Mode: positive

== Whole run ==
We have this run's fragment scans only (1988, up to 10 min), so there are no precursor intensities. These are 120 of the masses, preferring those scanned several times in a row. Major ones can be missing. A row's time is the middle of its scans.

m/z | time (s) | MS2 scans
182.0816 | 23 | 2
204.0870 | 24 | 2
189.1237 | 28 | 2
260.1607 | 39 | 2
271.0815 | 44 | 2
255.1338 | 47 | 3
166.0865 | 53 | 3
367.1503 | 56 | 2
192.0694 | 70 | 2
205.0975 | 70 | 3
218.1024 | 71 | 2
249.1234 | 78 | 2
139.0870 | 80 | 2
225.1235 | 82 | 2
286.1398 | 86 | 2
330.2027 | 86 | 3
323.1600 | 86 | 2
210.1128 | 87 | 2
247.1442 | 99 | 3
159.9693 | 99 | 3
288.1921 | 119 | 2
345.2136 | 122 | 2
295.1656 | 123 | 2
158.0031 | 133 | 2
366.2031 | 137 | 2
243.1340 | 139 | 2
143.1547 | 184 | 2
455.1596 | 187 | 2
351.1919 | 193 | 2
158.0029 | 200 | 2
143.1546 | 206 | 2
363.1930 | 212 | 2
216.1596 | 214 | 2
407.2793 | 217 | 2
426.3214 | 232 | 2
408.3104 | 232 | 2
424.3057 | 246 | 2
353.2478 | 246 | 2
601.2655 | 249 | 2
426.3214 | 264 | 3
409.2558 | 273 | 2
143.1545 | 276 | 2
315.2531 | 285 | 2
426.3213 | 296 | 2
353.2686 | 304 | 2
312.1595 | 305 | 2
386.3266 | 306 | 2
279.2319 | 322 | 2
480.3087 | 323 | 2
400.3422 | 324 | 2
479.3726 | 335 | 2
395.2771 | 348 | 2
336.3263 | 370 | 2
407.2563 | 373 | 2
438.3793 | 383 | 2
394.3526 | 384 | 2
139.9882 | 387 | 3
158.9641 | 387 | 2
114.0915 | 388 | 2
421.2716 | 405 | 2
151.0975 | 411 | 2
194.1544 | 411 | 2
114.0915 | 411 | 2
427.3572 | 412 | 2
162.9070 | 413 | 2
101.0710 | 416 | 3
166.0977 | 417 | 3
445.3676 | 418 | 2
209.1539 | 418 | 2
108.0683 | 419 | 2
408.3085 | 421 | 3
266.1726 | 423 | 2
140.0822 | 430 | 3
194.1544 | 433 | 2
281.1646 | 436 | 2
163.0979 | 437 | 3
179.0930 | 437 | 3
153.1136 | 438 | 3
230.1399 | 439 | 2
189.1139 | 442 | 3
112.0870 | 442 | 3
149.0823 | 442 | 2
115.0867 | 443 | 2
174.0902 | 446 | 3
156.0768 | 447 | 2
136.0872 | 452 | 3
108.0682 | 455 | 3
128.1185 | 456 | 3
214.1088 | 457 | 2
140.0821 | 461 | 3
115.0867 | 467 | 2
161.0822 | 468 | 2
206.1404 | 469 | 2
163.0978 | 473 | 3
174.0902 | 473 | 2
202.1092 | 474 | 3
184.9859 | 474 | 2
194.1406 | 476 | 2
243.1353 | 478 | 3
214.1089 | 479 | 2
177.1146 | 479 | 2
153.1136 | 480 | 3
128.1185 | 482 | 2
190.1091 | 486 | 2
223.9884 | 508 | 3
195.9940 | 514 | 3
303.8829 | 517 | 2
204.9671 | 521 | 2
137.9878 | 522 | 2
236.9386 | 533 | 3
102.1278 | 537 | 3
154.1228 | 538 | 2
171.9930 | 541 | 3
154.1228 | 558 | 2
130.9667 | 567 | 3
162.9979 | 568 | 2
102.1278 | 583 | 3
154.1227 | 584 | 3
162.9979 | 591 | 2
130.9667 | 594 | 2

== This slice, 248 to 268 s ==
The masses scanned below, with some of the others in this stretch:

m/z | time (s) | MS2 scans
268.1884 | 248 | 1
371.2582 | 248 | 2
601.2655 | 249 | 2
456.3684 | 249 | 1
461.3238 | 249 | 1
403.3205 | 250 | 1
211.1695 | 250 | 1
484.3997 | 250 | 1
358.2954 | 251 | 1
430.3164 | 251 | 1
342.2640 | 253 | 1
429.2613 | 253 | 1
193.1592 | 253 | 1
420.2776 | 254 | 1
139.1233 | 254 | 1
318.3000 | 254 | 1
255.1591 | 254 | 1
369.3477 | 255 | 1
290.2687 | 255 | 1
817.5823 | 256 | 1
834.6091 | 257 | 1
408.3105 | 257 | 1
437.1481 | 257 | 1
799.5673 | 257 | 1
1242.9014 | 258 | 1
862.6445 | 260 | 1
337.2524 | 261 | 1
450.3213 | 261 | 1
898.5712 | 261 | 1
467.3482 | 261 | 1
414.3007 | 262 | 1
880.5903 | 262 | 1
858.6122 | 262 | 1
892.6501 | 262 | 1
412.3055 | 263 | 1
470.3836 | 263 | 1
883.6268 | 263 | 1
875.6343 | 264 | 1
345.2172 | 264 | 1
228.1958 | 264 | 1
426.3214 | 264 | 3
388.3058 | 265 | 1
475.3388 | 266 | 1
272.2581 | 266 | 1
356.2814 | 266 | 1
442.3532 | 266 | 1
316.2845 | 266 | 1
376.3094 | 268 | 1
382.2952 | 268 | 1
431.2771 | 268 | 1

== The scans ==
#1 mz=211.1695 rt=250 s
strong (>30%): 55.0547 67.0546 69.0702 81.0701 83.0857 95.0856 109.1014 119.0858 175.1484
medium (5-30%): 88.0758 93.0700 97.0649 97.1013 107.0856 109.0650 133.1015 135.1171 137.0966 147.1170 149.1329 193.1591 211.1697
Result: Probably FA 13:1;O, C13H24O3, as [M+H-H2O]+. Confidence 0.73.
Peak formulas, by exact mass:
- 211.1697 C13H23O2+ (precursor)
- 193.1591 C13H21O+ (loss of H2O)
- 175.1484 C13H19+ (loss of 2 H2O)
- 149.1329 C11H17+ (loss of C2H6O2)
- 147.1170 C11H15+
- 137.0966 C9H13O+ (loss of C4H10O)
- 135.1171 C10H15+ (loss of C3H8O2)
- 133.1015 C10H13+
- 109.1014 C8H13+ (loss of C5H10O2)
- 109.0650 C7H9O+ (loss of C6H14O)
- 107.0856 C8H11+ (loss of C5H12O2)
- 97.1013 C7H13+ (loss of C6H10O2)
- 97.0649 C6H9O+ (loss of C7H14O)
- 95.0856 C7H11+ (loss of C6H12O2)
- 93.0700 C7H9+ (loss of C6H14O2)
- 83.0857 C6H11+ (loss of C7H12O2)
- 81.0701 C6H9+ (loss of C7H14O2)
- 69.0702 C5H9+ (loss of C8H14O2)
- 67.0546 C5H7+ (loss of C8H16O2)
- 55.0547 C4H7+ (loss of C9H16O2)

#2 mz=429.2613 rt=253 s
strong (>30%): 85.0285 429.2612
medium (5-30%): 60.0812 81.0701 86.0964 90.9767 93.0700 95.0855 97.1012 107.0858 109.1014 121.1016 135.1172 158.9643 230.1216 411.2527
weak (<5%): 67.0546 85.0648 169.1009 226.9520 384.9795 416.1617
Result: Small ions: 169.1009 C13H13+, 135.1172 C10H15+, 121.1016 C9H13+, 109.1014 C8H13+, 107.0858 C8H11+, 97.1012 C7H13+, 95.0855 C7H11+, 93.0700 C7H9+, 86.0964 C5H12N+, 85.0648 C5H9O+, 85.0285 C4H5O2+, 81.0701 C6H9+, 67.0546 C5H7+, 60.0812 C3H10N+. Commonly read as 85.0285 (the acylcarnitine marker), though other structures fit.

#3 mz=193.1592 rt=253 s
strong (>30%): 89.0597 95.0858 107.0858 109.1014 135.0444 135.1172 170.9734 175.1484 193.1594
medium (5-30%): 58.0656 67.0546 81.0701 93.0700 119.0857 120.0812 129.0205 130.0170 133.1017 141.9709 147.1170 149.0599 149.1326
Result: Elutes with scan 1, and together they fit one molecule, C13H24O3, as [M+H-H2O]+ there and [M+H-2H2O]+ here. Without that clue: Losses from the precursor: H2O to 175.1484, C2H6O to 147.1170. Small ions: 149.1326 C11H17+, 147.1170 C11H15+, 135.1172 C10H15+, 133.1017 C10H13+, 120.0812 C8H10N+, 119.0857 C9H11+, 109.1014 C8H13+, 107.0858 C8H11+, 95.0858 C7H11+, 93.0700 C7H9+, 81.0701 C6H9+, 67.0546 C5H7+. Commonly read as 120.0812 (phenylalanine immonium), though other structures fit.

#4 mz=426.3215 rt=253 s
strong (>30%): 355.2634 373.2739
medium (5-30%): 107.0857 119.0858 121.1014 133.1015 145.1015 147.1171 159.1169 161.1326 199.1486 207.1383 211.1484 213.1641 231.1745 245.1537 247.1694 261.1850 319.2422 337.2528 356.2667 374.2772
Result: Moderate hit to cholic acid, CC(CCC(=O)O)C1CCC2C3C(O)CC4CC(O)CCC4(C)C3CC(O)C12C; C24H40O5 as [M+NH4]+. The formula is firmer than the structure.
Peak formulas, by exact mass:
- 373.2739 C24H37O3+ (loss of 2 H2O + NH3)
- 355.2634 C24H35O2+
- 337.2528 C24H33O+
- 213.1641 C16H21+
- 199.1486 C15H19+
- 161.1326 C12H17+
- 159.1169 C12H15+
- 147.1171 C11H15+
- 145.1015 C11H13+
- 133.1015 C10H13+
- 121.1014 C9H13+
- 119.0858 C9H11+
- 107.0857 C8H11+

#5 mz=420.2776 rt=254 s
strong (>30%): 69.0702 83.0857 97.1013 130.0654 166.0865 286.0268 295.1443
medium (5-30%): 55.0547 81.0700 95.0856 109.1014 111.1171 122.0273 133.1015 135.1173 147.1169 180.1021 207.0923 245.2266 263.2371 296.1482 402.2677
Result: Likely formula C21H41NO5S ([M+H]+, ion C21H42NO5S+). Confidence 0.71.
Peak formulas, by exact mass:
- 402.2677 C21H40NO4S+ (loss of H2O)
- 263.2371 C18H31O+
- 245.2266 C18H29+
- 180.1021 C10H14NO2+
- 166.0865 C9H12NO2+
- 147.1169 C11H15+
- 135.1173 C10H15+
- 133.1015 C10H13+
- 130.0654 C9H8N+
- 122.0273 C3H8NO2S+
- 111.1171 C8H15+
- 109.1014 C8H13+
- 97.1013 C7H13+
- 95.0856 C7H11+
- 83.0857 C6H11+
- 81.0700 C6H9+
- 69.0702 C5H9+
- 55.0547 C4H7+

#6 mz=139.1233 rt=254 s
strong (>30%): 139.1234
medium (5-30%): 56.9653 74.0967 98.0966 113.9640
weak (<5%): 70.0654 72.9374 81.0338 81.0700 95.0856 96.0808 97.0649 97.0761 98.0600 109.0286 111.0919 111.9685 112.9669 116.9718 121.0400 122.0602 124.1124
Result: Best ion formula, uncertain: C8H15N2+. This spectrum alone may not be enough to confirm it. Confidence 0.73.
Peak formulas, by exact mass:
- 139.1234 C8H15N2+ (precursor)
- 111.0919 C6H11N2+ (loss of C2H4)
- 98.0966 C6H12N+ (loss of C2H3N)
- 97.0761 C5H9N2+ (loss of C3H6)
- 96.0808 C6H10N+ (loss of C2H5N)
- 95.0856 C7H11+ (loss of CH4N2)
- 81.0700 C6H9+ (loss of C2H6N2)
- 74.0967 C4H12N+ (loss of C4H3N)
- 70.0654 C4H8N+ (loss of C4H7N)

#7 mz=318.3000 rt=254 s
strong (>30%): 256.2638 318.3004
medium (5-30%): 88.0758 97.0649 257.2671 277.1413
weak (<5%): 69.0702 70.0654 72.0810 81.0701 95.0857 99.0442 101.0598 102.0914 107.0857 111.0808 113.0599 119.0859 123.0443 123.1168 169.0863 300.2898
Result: Best ion formula, uncertain: C18H40NO3+. Confidence 0.84.
Peak formulas, by exact mass:
- 318.3004 C18H40NO3+ (precursor)
- 300.2898 C18H38NO2+ (loss of H2O)
- 256.2638 C16H34NO+ (loss of C2H6O2)
- 123.1168 C9H15+
- 119.0859 C9H11+
- 113.0599 C6H9O2+
- 111.0808 C7H11O+
- 107.0857 C8H11+
- 102.0914 C5H12NO+
- 101.0598 C5H9O2+
- 99.0442 C5H7O2+
- 97.0649 C6H9O+
- 95.0857 C7H11+
- 88.0758 C4H10NO+
- 81.0701 C6H9+
- 72.0810 C4H10N+
- 70.0654 C4H8N+
- 69.0702 C5H9+

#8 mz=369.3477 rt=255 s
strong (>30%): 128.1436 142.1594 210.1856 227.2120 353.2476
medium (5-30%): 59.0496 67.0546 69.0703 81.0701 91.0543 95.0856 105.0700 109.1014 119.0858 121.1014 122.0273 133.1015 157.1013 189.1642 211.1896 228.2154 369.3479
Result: Candidate ion formulas, none certain: C22H45N2O2+ 0.54. The first would be C22H44N2O2 as [M+H]+. Assuming C22H45N2O2+: peaks explained: 227.2120 C13H27N2O+, 210.1856 C13H24NO+, 189.1642 C14H21+, 157.1013 C12H13+, 142.1594 C9H20N+, 133.1015 C10H13+, 128.1436 C8H18N+, 121.1014 C9H13+, 119.0858 C9H11+, 109.1014 C8H13+, 105.0700 C8H9+, 95.0856 C7H11+, 91.0543 C7H7+, 81.0701 C6H9+, 69.0703 C5H9+, 67.0546 C5H7+, 59.0496 C3H7O+.

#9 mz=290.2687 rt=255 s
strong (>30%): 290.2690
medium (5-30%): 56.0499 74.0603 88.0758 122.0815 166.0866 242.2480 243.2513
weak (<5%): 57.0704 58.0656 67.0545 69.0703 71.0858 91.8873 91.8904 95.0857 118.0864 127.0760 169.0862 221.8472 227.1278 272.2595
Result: Likely formula C16H35NO3 ([M+H]+, ion C16H36NO3+). Confidence 0.86.
Peak formulas, by exact mass:
- 290.2690 C16H36NO3+ (precursor)
- 272.2595 C16H34NO2+ (loss of H2O)
- 242.2480 C15H32NO+ (loss of CH4O2)
- 127.0760 C7H11O2+
- 122.0815 C4H12NO3+ (loss of C12H24)
- 118.0864 C5H12NO2+ (loss of C11H24O)
- 95.0857 C7H11+
- 88.0758 C4H10NO+
- 74.0603 C3H8NO+
- 71.0858 C5H11+
- 69.0703 C5H9+
- 67.0545 C5H7+
- 58.0656 C3H8N+
- 57.0704 C4H9+
- 56.0499 C3H6N+
Structure candidates for C16H35NO3 [M+H]+, most likely first:
- N,N-bis(2-hydroxyethyl)dodecan-1-amine oxide, CCCCCCCCCCCC[N+]([O-])(CCO)CCO (0.49)
- not listed (0.51)

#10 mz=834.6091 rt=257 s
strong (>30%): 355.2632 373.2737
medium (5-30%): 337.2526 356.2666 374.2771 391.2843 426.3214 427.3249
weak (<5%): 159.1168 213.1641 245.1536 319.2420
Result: Composition C48H84NO10+; not identified further. Confidence 0.97. Likely class: Steroids and steroid derivatives.
Peak formulas, by exact mass:
- 426.3214 C24H44NO5+
- 391.2843 C24H39O4+
- 373.2737 C24H37O3+
- 355.2632 C24H35O2+
- 337.2526 C24H33O+

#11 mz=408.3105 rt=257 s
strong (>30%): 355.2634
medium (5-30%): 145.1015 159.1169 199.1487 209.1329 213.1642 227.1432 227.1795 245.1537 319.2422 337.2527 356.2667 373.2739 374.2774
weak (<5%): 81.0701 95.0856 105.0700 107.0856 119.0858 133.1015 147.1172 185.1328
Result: [M+NH4]+ of C24H38O4; a weak lead is 7alpha-hydroxy-3-oxo-5beta-cholan-24-oate, CC(CCC(=O)O)C1CCC2C3C(O)CC4CC(=O)CCC4(C)C3CCC12C or something close to it. Confidence 0.68.
Peak formulas, by exact mass:
- 373.2739 C24H37O3+ (loss of H2O + NH3)
- 355.2634 C24H35O2+ (loss of 2 H2O + NH3)
- 337.2527 C24H33O+
- 319.2422 C24H31+
- 213.1642 C16H21+
- 209.1329 C16H17+
- 199.1487 C15H19+
- 159.1169 C12H15+
- 147.1172 C11H15+
- 145.1015 C11H13+
- 133.1015 C10H13+
- 95.0856 C7H11+

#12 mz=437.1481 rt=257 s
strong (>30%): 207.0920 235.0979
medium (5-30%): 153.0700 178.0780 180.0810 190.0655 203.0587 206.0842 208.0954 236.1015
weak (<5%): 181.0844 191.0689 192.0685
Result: Level 2: Losartan carboxylic acid | C22H21ClN6O2 | [M+H]+ | CCCCc1nc(Cl)c(C(=O)O)n1Cc1ccc(-c2ccccc2-c2nn[nH]n2)cc1.
Peak formulas, by exact mass:
- 235.0979 C14H11N4+
- 207.0920 C14H11N2+
- 206.0842 C14H10N2+•
- 203.0587 C8H12ClN2O2+
- 190.0655 C14H8N+
- 180.0810 C13H10N+
- 153.0700 C12H9+

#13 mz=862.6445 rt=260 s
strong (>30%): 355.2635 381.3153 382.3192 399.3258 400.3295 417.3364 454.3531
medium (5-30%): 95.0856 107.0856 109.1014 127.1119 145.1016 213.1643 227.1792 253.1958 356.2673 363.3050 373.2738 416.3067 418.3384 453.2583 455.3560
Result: Small ions: 145.1016 C11H13+, 127.1119 C8H15O+, 109.1014 C8H13+, 107.0856 C8H11+, 95.0856 C7H11+.

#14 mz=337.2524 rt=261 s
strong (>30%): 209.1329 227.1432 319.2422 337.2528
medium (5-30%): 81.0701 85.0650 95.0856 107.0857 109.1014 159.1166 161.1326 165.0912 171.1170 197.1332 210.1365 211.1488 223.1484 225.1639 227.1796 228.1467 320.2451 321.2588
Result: Best ion formula, uncertain: C24H33O+. May be an in-source fragment. Confidence 0.89.
Peak formulas, by exact mass:
- 337.2528 C24H33O+ (precursor)
- 319.2422 C24H31+ (loss of H2O)
- 227.1796 C17H23+ (loss of C7H10O)
- 227.1432 C16H19O+ (loss of C8H14)
- 225.1639 C17H21+ (loss of C7H12O)
- 223.1484 C17H19+ (loss of C7H14O)
- 211.1488 C16H19+ (loss of C8H14O)
- 209.1329 C16H17+ (loss of C8H16O)
- 197.1332 C15H17+ (loss of C9H16O)
- 171.1170 C13H15+ (loss of C11H18O)
- 161.1326 C12H17+ (loss of C12H16O)
- 159.1166 C12H15+ (loss of C12H18O)
- 109.1014 C8H13+
- 107.0857 C8H11+
- 95.0856 C7H11+
- 85.0650 C5H9O+
- 81.0701 C6H9+

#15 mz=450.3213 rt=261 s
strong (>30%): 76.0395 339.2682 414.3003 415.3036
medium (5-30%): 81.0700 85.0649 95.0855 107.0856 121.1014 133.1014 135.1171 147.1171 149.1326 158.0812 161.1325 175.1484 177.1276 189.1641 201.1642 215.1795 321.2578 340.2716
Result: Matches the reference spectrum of Glycoursodeoxycholic acid. Formula C26H43NO5, ion [M+H]+, structure CC(CCC(=O)NCC(=O)O)C1CCC2C3C(O)CC4CC(O)CCC4(C)C3CCC12C.
Peak formulas, by exact mass:
- 414.3003 C26H40NO3+ (loss of 2 H2O)
- 339.2682 C24H35O+
- 321.2578 C24H33+
- 215.1795 C16H23+
- 201.1642 C15H21+
- 189.1641 C14H21+
- 177.1276 C12H17O+
- 175.1484 C13H19+
- 161.1325 C12H17+
- 158.0812 C7H12NO3+
- 149.1326 C11H17+
- 147.1171 C11H15+
- 135.1171 C10H15+
- 133.1014 C10H13+
- 121.1014 C9H13+
- 107.0856 C8H11+
- 95.0855 C7H11+
- 85.0649 C5H9O+
- 81.0700 C6H9+
- 76.0395 C2H6NO2+

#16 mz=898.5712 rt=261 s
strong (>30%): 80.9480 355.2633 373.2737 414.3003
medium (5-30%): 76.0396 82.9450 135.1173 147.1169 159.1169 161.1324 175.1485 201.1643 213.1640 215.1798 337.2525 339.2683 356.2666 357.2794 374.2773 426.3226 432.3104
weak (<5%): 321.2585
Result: Small ions: 161.1324 C12H17+, 159.1169 C12H15+, 147.1169 C11H15+, 135.1173 C10H15+, 76.0396 C2H6NO2+.

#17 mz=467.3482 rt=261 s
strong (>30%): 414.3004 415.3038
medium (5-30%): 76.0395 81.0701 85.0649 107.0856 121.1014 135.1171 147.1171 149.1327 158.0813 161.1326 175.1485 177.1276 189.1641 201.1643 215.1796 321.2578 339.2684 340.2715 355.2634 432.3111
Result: Elutes with scan 15, and the two masses fit one molecule, C26H43NO5, as [M+H]+ there and [M+NH4]+ here. Likely Glycoursodeoxycholic acid, CC(CCC(=O)NCC(=O)O)C1CCC2C3C(O)CC4CC(O)CCC4(C)C3CCC12C or a close isomer (C26H43NO5, [M+NH4]+). Confidence 0.84.
Peak formulas, by exact mass:
- 432.3111 C26H42NO4+ (loss of H2O + NH3)
- 414.3004 C26H40NO3+ (loss of 2 H2O + NH3)
- 355.2634 C24H35O2+
- 339.2684 C24H35O+
- 321.2578 C24H33+
- 215.1796 C16H23+
- 201.1643 C15H21+
- 189.1641 C14H21+
- 177.1276 C12H17O+
- 175.1485 C13H19+
- 161.1326 C12H17+
- 158.0813 C7H12NO3+
- 149.1327 C11H17+
- 147.1171 C11H15+
- 135.1171 C10H15+
- 121.1014 C9H13+
- 107.0856 C8H11+
- 85.0649 C5H9O+
- 81.0701 C6H9+
- 76.0395 C2H6NO2+

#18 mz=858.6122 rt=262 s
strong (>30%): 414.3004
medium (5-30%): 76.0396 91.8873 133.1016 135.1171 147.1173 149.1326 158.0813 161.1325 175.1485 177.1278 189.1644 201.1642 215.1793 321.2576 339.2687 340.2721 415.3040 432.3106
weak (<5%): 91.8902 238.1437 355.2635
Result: Small ions: 161.1325 C12H17+, 158.0813 C7H12NO3+, 149.1326 C11H17+, 147.1173 C11H15+, 135.1171 C10H15+, 133.1016 C10H13+, 76.0396 C2H6NO2+.

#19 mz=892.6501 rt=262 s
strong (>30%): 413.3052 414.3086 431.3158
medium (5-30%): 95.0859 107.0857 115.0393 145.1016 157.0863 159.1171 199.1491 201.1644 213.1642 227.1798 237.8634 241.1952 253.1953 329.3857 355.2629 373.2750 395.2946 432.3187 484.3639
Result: Small ions: 159.1171 C12H15+, 157.0863 C8H13O3+, 145.1016 C11H13+, 115.0393 C5H7O3+, 107.0857 C8H11+, 95.0859 C7H11+.

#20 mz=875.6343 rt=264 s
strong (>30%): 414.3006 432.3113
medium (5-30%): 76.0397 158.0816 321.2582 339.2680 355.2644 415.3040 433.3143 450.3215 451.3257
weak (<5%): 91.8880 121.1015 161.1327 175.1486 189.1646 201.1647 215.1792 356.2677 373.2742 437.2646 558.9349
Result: Small ions: 158.0816 C7H12NO3+, 76.0397 C2H6NO2+.

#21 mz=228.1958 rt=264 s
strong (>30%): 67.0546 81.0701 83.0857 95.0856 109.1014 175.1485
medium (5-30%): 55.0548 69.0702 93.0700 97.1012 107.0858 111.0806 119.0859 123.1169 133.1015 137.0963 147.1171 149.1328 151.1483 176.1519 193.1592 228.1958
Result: Composition C13H26NO2+; not identified further. Confidence 1.00. Likely class: Fatty Acyls.
Peak formulas, by exact mass:
- 228.1958 C13H26NO2+ (precursor)
- 193.1592 C13H21O+ (loss of H2O + NH3)
- 175.1485 C13H19+ (loss of 2 H2O + NH3)
- 151.1483 C11H19+ (loss of C2H7NO2)
- 149.1328 C11H17+
- 147.1171 C11H15+
- 133.1015 C10H13+
- 123.1169 C9H15+ (loss of C4H11NO2)
- 119.0859 C9H11+
- 111.0806 C7H11O+ (loss of C6H15NO)
- 109.1014 C8H13+ (loss of C5H13NO2)
- 107.0858 C8H11+
- 97.1012 C7H13+ (loss of C6H13NO2)
- 95.0856 C7H11+ (loss of C6H15NO2)
- 93.0700 C7H9+
- 83.0857 C6H11+ (loss of C7H15NO2)
- 81.0701 C6H9+ (loss of C7H17NO2)
- 69.0702 C5H9+ (loss of C8H17NO2)
- 67.0546 C5H7+ (loss of C8H19NO2)
- 55.0548 C4H7+ (loss of C9H19NO2)

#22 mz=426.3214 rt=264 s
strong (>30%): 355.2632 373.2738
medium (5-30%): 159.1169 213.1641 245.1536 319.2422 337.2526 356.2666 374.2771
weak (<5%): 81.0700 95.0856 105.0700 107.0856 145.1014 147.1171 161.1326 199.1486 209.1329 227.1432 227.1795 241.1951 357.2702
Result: cholic acid, C24H40O5, [M+NH4]+, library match (level 2). SMILES OC1CCC2(C)C(C1)CC(O)C1C2CC(O)C2(C)C(C(C)CCC(=O)O)CCC12.
Peak formulas, by exact mass:
- 373.2738 C24H37O3+ (loss of 2 H2O + NH3)
- 355.2632 C24H35O2+
- 337.2526 C24H33O+
- 227.1795 C17H23+
- 227.1432 C16H19O+
- 213.1641 C16H21+
- 209.1329 C16H17+
- 199.1486 C15H19+
- 161.1326 C12H17+
- 159.1169 C12H15+
- 147.1171 C11H15+
- 145.1014 C11H13+
- 107.0856 C8H11+
- 105.0700 C8H9+
- 95.0856 C7H11+
- 81.0700 C6H9+

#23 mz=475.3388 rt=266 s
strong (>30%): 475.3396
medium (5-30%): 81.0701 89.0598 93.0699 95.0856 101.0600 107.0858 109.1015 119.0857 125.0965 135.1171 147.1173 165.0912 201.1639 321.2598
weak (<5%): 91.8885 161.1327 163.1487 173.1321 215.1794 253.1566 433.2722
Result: Small ions: 163.1487 C12H19+, 161.1327 C12H17+, 147.1173 C11H15+, 135.1171 C10H15+, 125.0965 C8H13O+, 119.0857 C9H11+, 109.1015 C8H13+, 107.0858 C8H11+, 101.0600 C5H9O2+, 95.0856 C7H11+, 93.0699 C7H9+, 89.0598 C4H9O2+, 81.0701 C6H9+. Commonly read as 89.0598 (polyethylene glycol unit), though other structures fit. Candidate ion formulas, none certain: C24H47N2O7+ 0.12.

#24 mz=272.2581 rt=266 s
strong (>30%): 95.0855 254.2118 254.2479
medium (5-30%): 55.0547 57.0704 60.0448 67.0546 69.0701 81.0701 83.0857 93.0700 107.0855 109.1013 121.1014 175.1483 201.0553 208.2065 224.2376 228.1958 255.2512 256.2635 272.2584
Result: Likely formula C16H33NO2 ([M+H]+, ion C16H34NO2+). Confidence 0.82.
Peak formulas, by exact mass:
- 272.2584 C16H34NO2+ (precursor)
- 254.2479 C16H32NO+ (loss of H2O)
- 228.1958 C13H26NO2+ (loss of C3H8)
- 224.2376 C15H30N+ (loss of CH4O2)
- 208.2065 C14H26N+
- 121.1014 C9H13+
- 109.1013 C8H13+
- 107.0855 C8H11+
- 95.0855 C7H11+
- 93.0700 C7H9+
- 83.0857 C6H11+ (loss of C10H23NO2)
- 81.0701 C6H9+
- 69.0701 C5H9+
- 67.0546 C5H7+
- 60.0448 C2H6NO+
- 57.0704 C4H9+
- 55.0547 C4H7+

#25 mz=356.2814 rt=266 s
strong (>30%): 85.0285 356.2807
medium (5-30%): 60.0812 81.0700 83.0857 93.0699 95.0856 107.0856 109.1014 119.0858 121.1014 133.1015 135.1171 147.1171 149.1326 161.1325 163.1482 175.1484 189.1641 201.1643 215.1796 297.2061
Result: Probably CAR 13:1, C20H38NO4, as [M]+. Confidence 0.75.
Peak formulas, by exact mass:
- 356.2807 C20H38NO4+ (precursor)
- 297.2061 C17H29O4+ (loss of C3H9N)
- 189.1641 C14H21+
- 175.1484 C13H19+
- 163.1482 C12H19+ (loss of C8H19NO4)
- 161.1325 C12H17+
- 149.1326 C11H17+
- 147.1171 C11H15+
- 135.1171 C10H15+
- 133.1015 C10H13+
- 121.1014 C9H13+
- 119.0858 C9H11+
- 109.1014 C8H13+
- 107.0856 C8H11+
- 95.0856 C7H11+
- 93.0699 C7H9+
- 85.0285 C4H5O2+
- 83.0857 C6H11+
- 81.0700 C6H9+
- 60.0812 C3H10N+

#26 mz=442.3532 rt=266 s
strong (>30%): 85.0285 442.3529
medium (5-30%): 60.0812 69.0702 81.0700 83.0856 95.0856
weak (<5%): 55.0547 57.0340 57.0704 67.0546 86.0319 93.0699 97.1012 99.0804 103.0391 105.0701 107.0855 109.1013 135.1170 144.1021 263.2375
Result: [M+H]+ of CAR 18:1;O, C25H47NO5 (rule-based lipid annotation).
Peak formulas, by exact mass:
- 442.3529 C25H48NO5+ (precursor)
- 109.1013 C8H13+
- 97.1012 C7H13+
- 95.0856 C7H11+
- 85.0285 C4H5O2+
- 83.0856 C6H11+
- 81.0700 C6H9+
- 69.0702 C5H9+
- 67.0546 C5H7+
- 60.0812 C3H10N+

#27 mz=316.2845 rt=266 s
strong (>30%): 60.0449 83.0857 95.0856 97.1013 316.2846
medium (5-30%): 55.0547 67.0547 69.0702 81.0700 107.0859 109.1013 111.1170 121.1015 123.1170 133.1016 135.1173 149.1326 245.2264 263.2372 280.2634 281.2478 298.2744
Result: Composition C18H38NO3+; not identified further. Confidence 1.00.
Peak formulas, by exact mass:
- 316.2846 C18H38NO3+ (precursor)
- 298.2744 C18H36NO2+ (loss of H2O)
- 281.2478 C18H33O2+ (loss of H2O + NH3)
- 280.2634 C18H34NO+ (loss of 2 H2O)
- 263.2372 C18H31O+ (loss of 2 H2O + NH3)
- 245.2264 C18H29+
- 149.1326 C11H17+
- 135.1173 C10H15+
- 133.1016 C10H13+
- 123.1170 C9H15+
- 121.1015 C9H13+
- 111.1170 C8H15+
- 109.1013 C8H13+
- 107.0859 C8H11+
- 97.1013 C7H13+
- 95.0856 C7H11+
- 83.0857 C6H11+
- 81.0700 C6H9+
- 69.0702 C5H9+
- 67.0547 C5H7+
- 60.0449 C2H6NO+
- 55.0547 C4H7+

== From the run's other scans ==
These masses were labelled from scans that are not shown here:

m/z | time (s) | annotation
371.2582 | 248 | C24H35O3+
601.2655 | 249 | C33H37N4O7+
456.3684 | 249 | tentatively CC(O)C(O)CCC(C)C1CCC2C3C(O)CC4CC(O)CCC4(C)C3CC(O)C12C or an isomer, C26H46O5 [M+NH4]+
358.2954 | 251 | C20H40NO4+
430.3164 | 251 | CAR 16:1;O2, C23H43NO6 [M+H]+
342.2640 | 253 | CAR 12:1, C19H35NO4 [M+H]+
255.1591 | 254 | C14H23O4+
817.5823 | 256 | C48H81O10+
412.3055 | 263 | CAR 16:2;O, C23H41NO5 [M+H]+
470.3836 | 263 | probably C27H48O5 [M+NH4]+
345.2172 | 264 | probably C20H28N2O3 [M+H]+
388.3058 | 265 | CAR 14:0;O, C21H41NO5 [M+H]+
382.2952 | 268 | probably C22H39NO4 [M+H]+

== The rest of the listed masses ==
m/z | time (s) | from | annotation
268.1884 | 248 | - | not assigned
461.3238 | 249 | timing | probably [M+Na]+ of the molecule that gives 456.3684 (C26H46O5)
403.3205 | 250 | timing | probably [M+H-2H2O]+ of the molecule that gives 456.3684 (C26H46O5)
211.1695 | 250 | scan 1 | likely FA 13:1;O, C13H24O3 [M+H-H2O]+
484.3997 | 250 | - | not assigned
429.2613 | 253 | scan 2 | not assigned
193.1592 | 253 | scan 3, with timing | probably [M+H-2H2O]+ of the molecule that gives 211.1695 (likely FA 13:1;O)
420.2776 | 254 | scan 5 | probably C21H41NO5S [M+H]+
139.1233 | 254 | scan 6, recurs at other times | tentatively C8H15N2+ (perhaps background, or a peak's tail)
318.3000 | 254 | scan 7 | tentatively C18H40NO3+
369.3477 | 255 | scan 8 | not assigned
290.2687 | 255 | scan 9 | probably C16H35NO3 [M+H]+
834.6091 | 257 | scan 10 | C48H84NO10+
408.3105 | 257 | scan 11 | tentatively 7alpha-hydroxy-3-oxo-5beta-cholan-24-oate or an isomer, C24H38O4 [M+NH4]+
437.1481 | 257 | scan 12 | putatively Losartan carboxylic acid, C22H21ClN6O2 [M+H]+
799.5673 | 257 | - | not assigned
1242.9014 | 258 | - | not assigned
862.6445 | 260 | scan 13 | not assigned
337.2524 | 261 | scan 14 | tentatively C24H33O+
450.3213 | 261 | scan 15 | putatively Glycoursodeoxycholic acid, C26H43NO5 [M+H]+
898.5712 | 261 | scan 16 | not assigned
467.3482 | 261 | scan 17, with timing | probably [M+NH4]+ of the molecule that gives 450.3213 (putatively Glycoursodeoxycholic acid)
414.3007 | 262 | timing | probably [M+H-2H2O]+ of the molecule that gives 450.3213 (putatively Glycoursodeoxycholic acid)
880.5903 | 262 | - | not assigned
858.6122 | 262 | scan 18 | not assigned
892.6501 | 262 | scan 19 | not assigned
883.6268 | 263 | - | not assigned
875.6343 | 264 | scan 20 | not assigned
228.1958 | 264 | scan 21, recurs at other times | C13H26NO2+ (perhaps background, or a peak's tail)
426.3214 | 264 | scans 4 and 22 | putatively cholic acid, C24H40O5 [M+NH4]+
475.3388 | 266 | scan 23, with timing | probably [M+Na]+ of the molecule that gives 470.3836 (C27H48O5)
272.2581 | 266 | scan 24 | probably C16H33NO2 [M+H]+
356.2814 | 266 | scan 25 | likely CAR 13:1, C20H38NO4 [M]+
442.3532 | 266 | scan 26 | CAR 18:1;O, C25H47NO5 [M+H]+
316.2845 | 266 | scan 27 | C18H38NO3+
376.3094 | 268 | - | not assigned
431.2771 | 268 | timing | probably [M+Na]+ of the molecule that gives 426.3214 (putatively cholic acid)

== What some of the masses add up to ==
- At 249 s, 3 masses probably come from one molecule, tentatively CC(O)C(O)CCC(C)C1CCC2C3C(O)CC4CC(O)CCC4(C)C3CC(O)C12C or an isomer (C26H46O5): 456.3684 [M+NH4]+, 461.3238 [M+Na]+ and 403.3205 [M+H-2H2O]+.
- At 250 s, 2 masses probably come from one molecule, likely FA 13:1;O (C13H24O3): 211.1695 [M+H-H2O]+ and 193.1592 [M+H-2H2O]+.
- At 261 s, 3 masses probably come from one molecule, putatively Glycoursodeoxycholic acid (C26H43NO5): 450.3213 [M+H]+, 467.3482 [M+NH4]+ and 414.3007 [M+H-2H2O]+.
- At 263 s, 2 masses probably come from one molecule, C27H48O5: 470.3836 [M+NH4]+ and 475.3388 [M+Na]+.
- At 264 s, 2 masses probably come from one molecule, putatively cholic acid (C24H40O5): 426.3214 [M+NH4]+ and 431.2771 [M+Na]+.